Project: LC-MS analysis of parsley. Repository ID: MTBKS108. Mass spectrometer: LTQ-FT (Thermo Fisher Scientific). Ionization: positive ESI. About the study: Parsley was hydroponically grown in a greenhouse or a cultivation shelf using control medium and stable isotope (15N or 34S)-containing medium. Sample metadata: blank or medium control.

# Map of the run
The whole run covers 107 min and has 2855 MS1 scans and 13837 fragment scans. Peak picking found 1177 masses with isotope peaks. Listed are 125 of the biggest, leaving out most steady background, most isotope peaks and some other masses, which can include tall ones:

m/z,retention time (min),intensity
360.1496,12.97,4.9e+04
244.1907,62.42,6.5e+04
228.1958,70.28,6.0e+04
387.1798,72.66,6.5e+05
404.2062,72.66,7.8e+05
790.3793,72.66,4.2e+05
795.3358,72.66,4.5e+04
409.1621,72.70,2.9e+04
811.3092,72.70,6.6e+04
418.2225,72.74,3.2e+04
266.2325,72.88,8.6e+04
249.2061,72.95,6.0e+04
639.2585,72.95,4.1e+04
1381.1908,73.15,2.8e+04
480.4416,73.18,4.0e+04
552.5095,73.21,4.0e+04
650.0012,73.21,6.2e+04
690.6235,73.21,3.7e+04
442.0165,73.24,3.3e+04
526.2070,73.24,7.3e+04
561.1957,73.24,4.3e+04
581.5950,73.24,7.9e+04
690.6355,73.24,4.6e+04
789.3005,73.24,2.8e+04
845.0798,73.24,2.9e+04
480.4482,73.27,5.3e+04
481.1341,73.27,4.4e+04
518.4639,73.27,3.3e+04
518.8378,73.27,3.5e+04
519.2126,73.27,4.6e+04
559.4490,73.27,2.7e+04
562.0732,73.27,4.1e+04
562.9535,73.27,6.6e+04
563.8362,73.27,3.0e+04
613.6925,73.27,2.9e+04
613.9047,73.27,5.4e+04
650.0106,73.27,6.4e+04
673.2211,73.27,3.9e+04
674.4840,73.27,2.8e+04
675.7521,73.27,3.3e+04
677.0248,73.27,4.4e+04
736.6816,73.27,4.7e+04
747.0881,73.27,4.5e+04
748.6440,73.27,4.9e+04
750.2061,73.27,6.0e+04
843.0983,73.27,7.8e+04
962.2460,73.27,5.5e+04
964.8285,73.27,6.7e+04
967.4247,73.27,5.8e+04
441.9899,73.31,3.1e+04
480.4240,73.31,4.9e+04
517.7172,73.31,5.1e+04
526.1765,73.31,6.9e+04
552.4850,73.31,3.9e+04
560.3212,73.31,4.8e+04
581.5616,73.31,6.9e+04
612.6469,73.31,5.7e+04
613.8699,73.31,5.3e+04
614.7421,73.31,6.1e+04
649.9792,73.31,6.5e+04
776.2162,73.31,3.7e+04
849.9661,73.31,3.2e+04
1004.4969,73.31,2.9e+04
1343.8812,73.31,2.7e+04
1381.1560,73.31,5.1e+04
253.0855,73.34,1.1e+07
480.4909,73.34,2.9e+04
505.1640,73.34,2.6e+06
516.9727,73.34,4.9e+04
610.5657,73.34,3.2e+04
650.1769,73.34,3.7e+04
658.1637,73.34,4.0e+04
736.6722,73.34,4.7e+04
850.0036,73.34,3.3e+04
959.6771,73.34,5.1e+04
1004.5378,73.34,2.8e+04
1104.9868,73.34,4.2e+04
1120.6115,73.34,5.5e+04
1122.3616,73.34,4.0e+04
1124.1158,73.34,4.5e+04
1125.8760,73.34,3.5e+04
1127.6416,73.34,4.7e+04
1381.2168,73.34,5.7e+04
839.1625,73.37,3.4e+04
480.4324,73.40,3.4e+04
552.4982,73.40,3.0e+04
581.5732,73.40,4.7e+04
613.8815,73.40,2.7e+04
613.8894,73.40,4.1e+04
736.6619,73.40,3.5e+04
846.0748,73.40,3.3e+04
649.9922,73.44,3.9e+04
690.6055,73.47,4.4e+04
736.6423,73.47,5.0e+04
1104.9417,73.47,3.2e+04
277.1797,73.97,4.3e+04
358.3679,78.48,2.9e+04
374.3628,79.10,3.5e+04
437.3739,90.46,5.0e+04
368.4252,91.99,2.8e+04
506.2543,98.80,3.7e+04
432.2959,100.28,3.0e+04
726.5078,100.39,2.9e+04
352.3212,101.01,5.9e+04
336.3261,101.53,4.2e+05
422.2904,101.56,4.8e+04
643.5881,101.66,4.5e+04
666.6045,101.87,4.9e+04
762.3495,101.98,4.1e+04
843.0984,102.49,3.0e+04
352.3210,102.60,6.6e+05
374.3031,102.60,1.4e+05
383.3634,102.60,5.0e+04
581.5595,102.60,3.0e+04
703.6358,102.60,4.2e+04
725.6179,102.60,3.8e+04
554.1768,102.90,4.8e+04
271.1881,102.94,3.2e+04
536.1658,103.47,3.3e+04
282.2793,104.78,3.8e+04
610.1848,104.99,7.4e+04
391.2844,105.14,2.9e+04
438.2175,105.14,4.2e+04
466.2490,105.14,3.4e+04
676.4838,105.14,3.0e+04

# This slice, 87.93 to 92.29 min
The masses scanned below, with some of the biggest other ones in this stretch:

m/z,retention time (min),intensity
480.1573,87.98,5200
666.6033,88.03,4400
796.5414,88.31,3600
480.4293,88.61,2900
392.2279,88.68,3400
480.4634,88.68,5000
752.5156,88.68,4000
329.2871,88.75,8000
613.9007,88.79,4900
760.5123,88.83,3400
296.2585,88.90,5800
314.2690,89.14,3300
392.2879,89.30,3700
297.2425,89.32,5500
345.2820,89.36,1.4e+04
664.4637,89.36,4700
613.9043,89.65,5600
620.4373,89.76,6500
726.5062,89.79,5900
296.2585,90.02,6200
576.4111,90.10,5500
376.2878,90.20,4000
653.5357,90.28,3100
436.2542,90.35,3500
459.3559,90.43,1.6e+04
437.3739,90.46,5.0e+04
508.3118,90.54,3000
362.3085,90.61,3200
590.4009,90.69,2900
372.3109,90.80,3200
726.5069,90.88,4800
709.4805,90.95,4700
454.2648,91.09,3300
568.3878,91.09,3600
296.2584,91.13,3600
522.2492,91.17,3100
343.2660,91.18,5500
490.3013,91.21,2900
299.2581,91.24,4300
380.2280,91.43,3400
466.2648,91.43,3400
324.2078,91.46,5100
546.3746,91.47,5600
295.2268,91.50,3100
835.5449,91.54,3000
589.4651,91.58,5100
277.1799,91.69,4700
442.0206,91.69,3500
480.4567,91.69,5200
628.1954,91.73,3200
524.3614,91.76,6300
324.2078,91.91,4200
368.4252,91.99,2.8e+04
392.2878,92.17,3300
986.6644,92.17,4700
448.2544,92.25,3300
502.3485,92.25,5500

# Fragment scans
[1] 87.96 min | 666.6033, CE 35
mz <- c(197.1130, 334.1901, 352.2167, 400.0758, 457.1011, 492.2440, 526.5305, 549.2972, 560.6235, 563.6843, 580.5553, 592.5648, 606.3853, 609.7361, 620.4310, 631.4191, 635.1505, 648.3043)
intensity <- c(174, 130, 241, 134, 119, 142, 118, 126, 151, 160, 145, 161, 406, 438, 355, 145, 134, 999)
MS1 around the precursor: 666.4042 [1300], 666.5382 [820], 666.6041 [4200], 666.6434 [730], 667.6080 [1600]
Ion formula probably C41H80NO5+. Some main peaks are unassigned, so the spectrum may be mixed.

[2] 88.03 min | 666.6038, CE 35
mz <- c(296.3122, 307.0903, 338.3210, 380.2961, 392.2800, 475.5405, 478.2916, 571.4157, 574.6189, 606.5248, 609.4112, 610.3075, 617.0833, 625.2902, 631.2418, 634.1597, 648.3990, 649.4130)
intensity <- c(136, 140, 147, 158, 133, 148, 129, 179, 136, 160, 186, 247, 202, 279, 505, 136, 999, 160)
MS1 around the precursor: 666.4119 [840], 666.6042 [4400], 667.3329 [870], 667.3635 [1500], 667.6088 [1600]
Ion formula probably C41H80NO5+. This scan alone may not settle the call. Some main peaks are unassigned, so the spectrum may be mixed. The spectrum may be mixed.

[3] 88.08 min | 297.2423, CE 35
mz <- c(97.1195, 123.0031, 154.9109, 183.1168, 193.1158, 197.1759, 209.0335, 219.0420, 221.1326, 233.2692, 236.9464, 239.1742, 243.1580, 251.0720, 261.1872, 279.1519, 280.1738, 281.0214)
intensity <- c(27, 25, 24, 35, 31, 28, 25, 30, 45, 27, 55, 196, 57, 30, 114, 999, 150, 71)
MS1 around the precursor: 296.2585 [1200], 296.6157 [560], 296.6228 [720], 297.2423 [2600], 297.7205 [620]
Ion formula probably C18H33O3+. This ion alone may not settle the call. Some main peaks are unassigned, so the spectrum may be mixed.

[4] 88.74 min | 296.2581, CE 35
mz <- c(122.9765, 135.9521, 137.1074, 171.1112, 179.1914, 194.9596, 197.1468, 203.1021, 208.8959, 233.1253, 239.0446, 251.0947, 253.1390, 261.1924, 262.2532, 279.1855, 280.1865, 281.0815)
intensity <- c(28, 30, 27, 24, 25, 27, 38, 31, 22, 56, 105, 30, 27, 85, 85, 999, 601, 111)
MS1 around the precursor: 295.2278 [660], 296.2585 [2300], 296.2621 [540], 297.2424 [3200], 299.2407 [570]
Ion formula probably C18H34NO2+. Some main peaks are unassigned, so the spectrum may be mixed.

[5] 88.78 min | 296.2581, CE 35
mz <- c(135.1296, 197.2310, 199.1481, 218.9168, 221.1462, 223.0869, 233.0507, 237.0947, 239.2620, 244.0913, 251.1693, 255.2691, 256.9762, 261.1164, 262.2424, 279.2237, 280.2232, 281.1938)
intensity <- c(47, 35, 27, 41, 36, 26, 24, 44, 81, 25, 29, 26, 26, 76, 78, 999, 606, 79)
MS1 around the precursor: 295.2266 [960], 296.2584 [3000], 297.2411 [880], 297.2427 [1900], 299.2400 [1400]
Ion formula probably C18H34NO2+. Some main peaks are unassigned, so the spectrum may be mixed.

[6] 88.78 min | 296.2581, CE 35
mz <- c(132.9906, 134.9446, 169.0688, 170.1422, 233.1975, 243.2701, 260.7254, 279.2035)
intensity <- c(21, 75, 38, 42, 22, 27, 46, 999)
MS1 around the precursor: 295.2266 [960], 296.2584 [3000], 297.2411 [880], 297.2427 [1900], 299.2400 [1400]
Ion formula probably C18H34NO2+. Some main peaks are unassigned, so the spectrum may be mixed.

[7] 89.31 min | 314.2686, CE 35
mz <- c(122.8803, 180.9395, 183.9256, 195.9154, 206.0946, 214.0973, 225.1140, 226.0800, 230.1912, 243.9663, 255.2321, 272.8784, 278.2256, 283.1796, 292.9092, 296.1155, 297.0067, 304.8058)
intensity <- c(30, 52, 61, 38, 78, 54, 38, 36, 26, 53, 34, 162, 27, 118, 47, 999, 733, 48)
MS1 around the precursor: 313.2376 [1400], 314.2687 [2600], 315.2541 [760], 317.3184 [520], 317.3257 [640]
Ion formula probably C18H36NO3+. Some main peaks are unassigned, so the spectrum may be mixed.

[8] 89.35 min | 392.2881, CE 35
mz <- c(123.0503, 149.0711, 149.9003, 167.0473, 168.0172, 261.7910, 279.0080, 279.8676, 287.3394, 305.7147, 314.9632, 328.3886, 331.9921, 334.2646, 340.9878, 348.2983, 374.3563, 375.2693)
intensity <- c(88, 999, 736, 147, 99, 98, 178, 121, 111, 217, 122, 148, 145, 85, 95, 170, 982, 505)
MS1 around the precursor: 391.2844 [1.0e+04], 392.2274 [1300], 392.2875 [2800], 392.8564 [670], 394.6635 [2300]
Neutral losses: CO2 to 348.2983.

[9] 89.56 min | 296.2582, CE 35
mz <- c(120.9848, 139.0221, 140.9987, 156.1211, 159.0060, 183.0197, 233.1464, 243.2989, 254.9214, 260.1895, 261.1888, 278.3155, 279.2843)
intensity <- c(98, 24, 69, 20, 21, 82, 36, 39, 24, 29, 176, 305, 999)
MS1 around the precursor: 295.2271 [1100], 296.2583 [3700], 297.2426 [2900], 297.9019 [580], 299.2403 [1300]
Ion formula probably C18H34NO2+. Some main peaks are unassigned, so the spectrum may be mixed.

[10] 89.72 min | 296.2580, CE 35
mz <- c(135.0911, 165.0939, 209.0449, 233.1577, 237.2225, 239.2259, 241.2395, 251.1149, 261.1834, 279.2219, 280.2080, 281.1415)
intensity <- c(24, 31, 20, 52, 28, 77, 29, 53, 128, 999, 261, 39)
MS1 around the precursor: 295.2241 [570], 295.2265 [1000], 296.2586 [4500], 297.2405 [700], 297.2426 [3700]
Ion formula probably C18H34NO2+.

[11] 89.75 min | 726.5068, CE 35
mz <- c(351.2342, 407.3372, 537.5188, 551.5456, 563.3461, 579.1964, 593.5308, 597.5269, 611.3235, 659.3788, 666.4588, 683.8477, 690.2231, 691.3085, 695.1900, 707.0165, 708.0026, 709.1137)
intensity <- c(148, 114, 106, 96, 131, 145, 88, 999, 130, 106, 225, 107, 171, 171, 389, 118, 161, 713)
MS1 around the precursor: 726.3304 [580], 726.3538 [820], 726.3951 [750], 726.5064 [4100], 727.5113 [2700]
Ion formula probably C40H73NO8P+. Some main peaks are unassigned, so the spectrum may be mixed.

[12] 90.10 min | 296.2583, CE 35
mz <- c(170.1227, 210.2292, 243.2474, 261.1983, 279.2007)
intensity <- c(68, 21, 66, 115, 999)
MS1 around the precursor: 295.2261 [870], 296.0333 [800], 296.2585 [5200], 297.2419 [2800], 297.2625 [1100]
Ion formula probably C18H34NO2+. This scan alone may not settle the call. Some main peaks are unassigned, so the spectrum may be mixed.

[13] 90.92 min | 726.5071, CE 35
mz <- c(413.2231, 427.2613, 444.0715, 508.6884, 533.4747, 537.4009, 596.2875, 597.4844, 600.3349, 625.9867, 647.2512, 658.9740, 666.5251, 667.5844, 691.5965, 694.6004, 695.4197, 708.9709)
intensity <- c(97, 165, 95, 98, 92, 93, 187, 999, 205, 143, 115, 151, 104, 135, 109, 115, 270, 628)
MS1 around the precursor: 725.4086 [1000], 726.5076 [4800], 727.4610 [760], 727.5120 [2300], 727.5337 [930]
Ion formula probably C40H73NO8P+. Some main peaks are unassigned, so the spectrum may be mixed.

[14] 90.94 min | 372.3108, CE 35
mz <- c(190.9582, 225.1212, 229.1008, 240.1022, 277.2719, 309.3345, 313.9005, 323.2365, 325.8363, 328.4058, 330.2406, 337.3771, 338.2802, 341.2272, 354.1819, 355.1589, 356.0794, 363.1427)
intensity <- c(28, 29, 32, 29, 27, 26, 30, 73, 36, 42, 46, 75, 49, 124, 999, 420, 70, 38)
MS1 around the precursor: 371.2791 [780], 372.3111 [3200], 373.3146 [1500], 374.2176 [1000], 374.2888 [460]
Ion formula probably C21H42NO4+. Some main peaks are unassigned, so the spectrum may be mixed.

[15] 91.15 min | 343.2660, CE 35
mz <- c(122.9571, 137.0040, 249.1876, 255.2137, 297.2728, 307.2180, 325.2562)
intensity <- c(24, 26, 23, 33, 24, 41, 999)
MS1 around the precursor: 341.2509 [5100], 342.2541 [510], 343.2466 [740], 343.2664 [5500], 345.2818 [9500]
Ranked ion formulas (unconfirmed): C20H39O2S+, score 0.62. Top candidate: [M+H]+ of C20H38O2S. Neutral losses: H2O to 325.2562.

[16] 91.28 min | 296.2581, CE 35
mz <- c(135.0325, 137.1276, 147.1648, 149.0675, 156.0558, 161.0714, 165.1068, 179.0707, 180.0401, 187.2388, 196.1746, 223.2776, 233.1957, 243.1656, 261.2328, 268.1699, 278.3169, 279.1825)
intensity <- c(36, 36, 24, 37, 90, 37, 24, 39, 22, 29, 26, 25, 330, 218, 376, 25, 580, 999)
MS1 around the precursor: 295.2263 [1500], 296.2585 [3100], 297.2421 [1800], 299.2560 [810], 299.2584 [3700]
Ion formula probably C18H34NO2+. Some main peaks are unassigned, so the spectrum may be mixed.

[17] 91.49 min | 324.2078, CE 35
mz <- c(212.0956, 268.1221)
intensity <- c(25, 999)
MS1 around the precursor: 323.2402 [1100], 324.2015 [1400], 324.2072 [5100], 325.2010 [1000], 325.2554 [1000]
Ion formula probably C20H26N3O+. This scan alone may not settle the call. Some main peaks are unassigned, so the spectrum may be mixed.

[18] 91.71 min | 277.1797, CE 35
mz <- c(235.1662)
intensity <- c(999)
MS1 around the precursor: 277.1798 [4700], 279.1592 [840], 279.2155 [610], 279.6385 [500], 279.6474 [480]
Ion formula probably C17H25O3+. Some main peaks are unassigned, so the spectrum may be mixed.

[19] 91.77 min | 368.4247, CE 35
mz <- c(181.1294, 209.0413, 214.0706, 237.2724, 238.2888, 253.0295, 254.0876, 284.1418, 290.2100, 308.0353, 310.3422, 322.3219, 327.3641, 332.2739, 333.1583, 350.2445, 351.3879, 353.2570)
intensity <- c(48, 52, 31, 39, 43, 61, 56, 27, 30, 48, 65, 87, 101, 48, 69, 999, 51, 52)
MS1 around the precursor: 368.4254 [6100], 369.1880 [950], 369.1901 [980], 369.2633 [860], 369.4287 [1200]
Ion formula probably C25H54N+. Some main peaks are unassigned, so the spectrum may be mixed.

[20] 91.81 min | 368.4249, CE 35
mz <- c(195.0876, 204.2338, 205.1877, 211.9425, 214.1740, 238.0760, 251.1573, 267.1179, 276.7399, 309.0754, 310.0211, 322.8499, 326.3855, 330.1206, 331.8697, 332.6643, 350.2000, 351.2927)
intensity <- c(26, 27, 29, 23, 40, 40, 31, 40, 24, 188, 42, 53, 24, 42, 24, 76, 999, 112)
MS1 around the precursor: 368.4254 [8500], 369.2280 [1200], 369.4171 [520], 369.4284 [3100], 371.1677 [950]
Ion formula probably C25H54N+.

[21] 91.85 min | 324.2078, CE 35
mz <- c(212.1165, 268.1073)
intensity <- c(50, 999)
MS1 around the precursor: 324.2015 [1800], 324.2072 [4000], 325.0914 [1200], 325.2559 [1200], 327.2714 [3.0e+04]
Ion formula probably C20H26N3O+. This scan alone may not settle the call. Some main peaks are unassigned, so the spectrum may be mixed.

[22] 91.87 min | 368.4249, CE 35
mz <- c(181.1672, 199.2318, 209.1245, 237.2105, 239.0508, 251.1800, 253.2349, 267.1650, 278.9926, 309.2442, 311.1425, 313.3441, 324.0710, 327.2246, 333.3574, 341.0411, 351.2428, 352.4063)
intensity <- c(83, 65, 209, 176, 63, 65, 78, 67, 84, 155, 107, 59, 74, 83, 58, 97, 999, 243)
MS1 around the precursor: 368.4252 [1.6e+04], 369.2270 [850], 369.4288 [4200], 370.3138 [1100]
Ion formula probably C25H54N+. Some main peaks are unassigned, so the spectrum may be mixed.

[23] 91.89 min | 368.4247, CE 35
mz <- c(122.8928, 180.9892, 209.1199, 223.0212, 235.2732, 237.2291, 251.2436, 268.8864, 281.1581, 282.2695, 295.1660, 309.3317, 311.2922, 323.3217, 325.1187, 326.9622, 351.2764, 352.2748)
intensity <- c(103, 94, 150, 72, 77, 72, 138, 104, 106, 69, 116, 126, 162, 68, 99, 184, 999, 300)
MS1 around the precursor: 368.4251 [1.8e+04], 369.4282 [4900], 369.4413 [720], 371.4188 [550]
Ion formula probably C25H54N+. Some main peaks are unassigned, so the spectrum may be mixed.

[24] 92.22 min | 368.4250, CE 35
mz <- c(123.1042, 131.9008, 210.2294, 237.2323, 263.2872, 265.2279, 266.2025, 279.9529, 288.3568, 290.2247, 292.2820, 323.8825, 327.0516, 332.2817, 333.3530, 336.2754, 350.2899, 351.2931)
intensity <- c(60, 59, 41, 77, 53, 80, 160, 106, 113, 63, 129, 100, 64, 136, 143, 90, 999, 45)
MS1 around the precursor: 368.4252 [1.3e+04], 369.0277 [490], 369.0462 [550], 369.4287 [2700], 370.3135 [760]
Ion formula probably C25H54N+. Some main peaks are unassigned, so the spectrum may be mixed.

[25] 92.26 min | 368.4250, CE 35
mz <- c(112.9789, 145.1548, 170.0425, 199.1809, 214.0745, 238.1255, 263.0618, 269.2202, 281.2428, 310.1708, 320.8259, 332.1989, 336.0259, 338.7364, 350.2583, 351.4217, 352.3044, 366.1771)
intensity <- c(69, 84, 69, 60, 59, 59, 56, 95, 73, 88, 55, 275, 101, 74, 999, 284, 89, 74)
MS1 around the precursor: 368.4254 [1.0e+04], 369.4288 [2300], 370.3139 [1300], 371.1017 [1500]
Ion formula probably C25H54N+. Some main peaks are unassigned, so the spectrum may be mixed.

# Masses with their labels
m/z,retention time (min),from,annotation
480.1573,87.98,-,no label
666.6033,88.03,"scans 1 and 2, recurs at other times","tentatively C41H80NO5+ (the spectrum may be mixed) (perhaps background, or a peak's tail)"
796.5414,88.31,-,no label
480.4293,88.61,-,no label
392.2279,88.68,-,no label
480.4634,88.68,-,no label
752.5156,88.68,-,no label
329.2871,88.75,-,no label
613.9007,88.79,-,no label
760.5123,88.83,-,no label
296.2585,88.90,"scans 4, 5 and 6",tentatively C18H34NO2+ (the spectrum may be mixed)
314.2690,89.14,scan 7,tentatively C18H36NO3+ (the spectrum may be mixed)
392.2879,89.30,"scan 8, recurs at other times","no label (perhaps background, or a peak's tail)"
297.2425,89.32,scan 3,tentatively C18H33O3+ (the spectrum may be mixed)
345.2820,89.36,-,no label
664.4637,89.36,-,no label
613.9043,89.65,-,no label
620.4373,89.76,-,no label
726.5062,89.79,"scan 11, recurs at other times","tentatively C40H73NO8P+ (the spectrum may be mixed) (perhaps background, or a peak's tail)"
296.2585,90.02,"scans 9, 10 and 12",tentatively C18H34NO2+ (the spectrum may be mixed)
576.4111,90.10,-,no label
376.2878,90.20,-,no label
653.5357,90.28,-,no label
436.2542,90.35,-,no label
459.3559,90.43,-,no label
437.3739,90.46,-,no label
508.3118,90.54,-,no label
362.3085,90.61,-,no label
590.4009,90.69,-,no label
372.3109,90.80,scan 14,tentatively C21H42NO4+ (the spectrum may be mixed)
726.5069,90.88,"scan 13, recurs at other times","tentatively C40H73NO8P+ (the spectrum may be mixed) (perhaps background, or a peak's tail)"
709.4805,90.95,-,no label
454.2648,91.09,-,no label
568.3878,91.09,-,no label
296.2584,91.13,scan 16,tentatively C18H34NO2+ (the spectrum may be mixed)
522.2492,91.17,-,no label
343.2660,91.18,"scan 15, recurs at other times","no label (perhaps background, or a peak's tail)"
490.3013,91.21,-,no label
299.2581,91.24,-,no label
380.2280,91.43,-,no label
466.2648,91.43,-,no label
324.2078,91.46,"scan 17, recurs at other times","tentatively C20H26N3O+ (the spectrum may be mixed) (perhaps background, or a peak's tail)"
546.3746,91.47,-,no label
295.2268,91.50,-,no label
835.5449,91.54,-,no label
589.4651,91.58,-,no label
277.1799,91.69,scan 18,tentatively C17H25O3+ (the spectrum may be mixed)
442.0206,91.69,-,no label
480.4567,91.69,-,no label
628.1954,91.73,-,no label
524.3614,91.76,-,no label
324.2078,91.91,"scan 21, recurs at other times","tentatively C20H26N3O+ (the spectrum may be mixed) (perhaps background, or a peak's tail)"
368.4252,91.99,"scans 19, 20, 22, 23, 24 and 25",tentatively C25H54N+ (the spectrum may be mixed)
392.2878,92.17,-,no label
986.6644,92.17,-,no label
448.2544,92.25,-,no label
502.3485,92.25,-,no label